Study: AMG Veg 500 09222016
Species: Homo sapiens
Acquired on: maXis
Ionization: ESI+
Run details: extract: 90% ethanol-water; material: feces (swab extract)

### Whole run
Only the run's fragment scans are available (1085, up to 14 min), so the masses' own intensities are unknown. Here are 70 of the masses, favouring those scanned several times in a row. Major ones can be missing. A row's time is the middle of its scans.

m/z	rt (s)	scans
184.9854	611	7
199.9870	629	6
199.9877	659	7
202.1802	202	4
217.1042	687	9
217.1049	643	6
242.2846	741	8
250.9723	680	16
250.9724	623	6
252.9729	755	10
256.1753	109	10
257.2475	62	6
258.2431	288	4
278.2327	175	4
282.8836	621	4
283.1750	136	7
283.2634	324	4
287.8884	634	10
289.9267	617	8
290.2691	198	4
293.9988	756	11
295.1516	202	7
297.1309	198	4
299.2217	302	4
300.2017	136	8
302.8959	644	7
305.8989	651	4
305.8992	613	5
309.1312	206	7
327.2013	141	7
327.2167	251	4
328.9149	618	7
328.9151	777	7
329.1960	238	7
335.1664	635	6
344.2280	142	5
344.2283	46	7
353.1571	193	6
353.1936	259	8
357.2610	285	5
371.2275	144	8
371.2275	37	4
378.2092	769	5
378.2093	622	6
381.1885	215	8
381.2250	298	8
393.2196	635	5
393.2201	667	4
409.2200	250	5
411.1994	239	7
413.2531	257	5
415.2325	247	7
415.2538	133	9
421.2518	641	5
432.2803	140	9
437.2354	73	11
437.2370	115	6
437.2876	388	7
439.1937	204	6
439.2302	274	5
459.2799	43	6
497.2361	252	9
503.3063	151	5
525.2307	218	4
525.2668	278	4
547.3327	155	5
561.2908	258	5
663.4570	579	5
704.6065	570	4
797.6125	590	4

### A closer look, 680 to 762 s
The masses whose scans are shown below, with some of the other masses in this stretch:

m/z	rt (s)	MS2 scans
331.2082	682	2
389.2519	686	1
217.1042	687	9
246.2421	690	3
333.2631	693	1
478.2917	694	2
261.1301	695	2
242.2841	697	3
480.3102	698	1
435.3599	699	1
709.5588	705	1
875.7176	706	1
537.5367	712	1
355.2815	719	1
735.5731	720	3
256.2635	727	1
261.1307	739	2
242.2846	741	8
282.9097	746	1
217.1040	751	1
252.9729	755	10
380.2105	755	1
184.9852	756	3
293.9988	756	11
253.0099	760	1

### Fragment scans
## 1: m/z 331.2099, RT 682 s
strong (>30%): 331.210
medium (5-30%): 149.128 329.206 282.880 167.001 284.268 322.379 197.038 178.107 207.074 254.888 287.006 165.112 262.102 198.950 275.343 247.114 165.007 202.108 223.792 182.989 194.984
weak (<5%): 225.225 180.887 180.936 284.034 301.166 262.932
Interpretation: Fragments with one fitting formula: 165.112 C8H13N4+, 149.128 C6H17N2O2+. Formula: undetermined. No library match.

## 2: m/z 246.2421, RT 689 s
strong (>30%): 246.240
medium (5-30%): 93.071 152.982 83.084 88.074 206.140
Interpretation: Tentative composition C14H32NO2+. This scan alone may not settle the call.

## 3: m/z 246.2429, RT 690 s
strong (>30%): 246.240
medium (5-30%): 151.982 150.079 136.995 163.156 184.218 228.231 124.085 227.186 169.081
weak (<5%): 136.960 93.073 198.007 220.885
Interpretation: The ion is C14H32NO2+. This scan alone may not settle the call.

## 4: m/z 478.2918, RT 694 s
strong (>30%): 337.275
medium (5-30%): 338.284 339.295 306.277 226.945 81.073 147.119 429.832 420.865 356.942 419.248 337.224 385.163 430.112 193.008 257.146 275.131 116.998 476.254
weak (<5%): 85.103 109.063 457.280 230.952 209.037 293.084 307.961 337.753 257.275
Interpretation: The ion is C23H45NO7P+.

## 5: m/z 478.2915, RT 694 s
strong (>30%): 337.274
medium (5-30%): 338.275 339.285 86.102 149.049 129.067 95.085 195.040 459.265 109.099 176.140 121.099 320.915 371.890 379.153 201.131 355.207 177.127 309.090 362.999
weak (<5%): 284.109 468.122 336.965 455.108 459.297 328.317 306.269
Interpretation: Tentative composition C23H45NO7P+.

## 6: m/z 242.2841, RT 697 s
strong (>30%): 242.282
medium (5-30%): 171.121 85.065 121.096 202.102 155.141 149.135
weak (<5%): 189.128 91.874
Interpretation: Tentative composition C16H36N+.

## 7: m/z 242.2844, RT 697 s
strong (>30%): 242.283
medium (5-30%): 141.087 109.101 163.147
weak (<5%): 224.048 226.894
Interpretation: Tentative composition C16H36N+.

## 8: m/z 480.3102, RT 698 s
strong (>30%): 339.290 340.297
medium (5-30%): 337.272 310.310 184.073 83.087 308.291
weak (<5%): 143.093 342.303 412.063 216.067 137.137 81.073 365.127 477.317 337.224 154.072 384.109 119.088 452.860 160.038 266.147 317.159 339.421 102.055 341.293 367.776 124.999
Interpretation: Tentative composition C30H42NO4+.
Annotated peaks:
337.272 = C21H37O3+
339.290 = C24H37N+•
340.297 = C24H38N+

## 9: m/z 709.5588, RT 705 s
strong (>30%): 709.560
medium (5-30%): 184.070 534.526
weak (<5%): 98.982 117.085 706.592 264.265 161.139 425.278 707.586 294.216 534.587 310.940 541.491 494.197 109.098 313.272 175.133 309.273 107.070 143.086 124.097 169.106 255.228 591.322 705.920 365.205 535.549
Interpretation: Fragments with one fitting formula: 161.139 C6H17N4O+, 107.070 C4H11O3+. Formula: undetermined. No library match.

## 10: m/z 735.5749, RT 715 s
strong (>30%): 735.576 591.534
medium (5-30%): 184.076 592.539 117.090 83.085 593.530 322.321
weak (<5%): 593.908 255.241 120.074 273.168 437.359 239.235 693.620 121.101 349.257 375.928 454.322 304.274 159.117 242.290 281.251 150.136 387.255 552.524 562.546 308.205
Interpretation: Fragments with one fitting formula: 121.101 C9H13+, 117.090 C6H13O2+, 83.085 C6H11+. Formula: undetermined. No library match.

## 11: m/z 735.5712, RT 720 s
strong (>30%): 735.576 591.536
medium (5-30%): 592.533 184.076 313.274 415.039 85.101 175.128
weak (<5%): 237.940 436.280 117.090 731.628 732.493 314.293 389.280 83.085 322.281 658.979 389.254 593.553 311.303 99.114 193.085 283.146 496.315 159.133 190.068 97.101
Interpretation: Fragments with one fitting formula: 117.090 C6H13O2+, 85.101 C6H13+. Formula: undetermined. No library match.

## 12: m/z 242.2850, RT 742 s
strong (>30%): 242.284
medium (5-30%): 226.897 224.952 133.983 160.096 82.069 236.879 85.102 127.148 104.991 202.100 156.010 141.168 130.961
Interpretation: Tentative composition C16H36N+. This scan alone may not settle the call.

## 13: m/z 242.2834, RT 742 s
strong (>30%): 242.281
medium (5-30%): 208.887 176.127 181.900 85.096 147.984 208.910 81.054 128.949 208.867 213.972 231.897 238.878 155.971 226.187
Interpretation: The ion is C16H36N+. This scan alone may not settle the call.

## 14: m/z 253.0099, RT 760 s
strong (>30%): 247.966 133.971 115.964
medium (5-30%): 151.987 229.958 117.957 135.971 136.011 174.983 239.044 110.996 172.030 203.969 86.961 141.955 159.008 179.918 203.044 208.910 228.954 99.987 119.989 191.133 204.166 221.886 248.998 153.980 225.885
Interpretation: Reads as inorganic or metal-containing ion.

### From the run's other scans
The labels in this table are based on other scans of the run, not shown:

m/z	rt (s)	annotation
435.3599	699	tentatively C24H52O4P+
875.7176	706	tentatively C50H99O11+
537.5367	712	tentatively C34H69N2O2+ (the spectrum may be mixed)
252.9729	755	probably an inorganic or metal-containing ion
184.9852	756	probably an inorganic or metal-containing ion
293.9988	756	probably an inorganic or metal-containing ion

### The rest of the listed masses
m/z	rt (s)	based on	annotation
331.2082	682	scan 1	unlabelled
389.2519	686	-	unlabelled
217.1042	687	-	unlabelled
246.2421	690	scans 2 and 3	tentatively C14H32NO2+
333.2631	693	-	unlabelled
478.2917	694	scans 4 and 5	probably C23H45NO7P+
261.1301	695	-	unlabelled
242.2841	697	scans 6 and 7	tentatively C16H36N+
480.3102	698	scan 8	tentatively C30H42NO4+
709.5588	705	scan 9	unlabelled
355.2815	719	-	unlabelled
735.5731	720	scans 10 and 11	unlabelled
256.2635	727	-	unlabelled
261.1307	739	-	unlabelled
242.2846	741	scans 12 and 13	tentatively C16H36N+
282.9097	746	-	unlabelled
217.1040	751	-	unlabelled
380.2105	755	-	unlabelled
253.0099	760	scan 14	probably an inorganic or metal-containing ion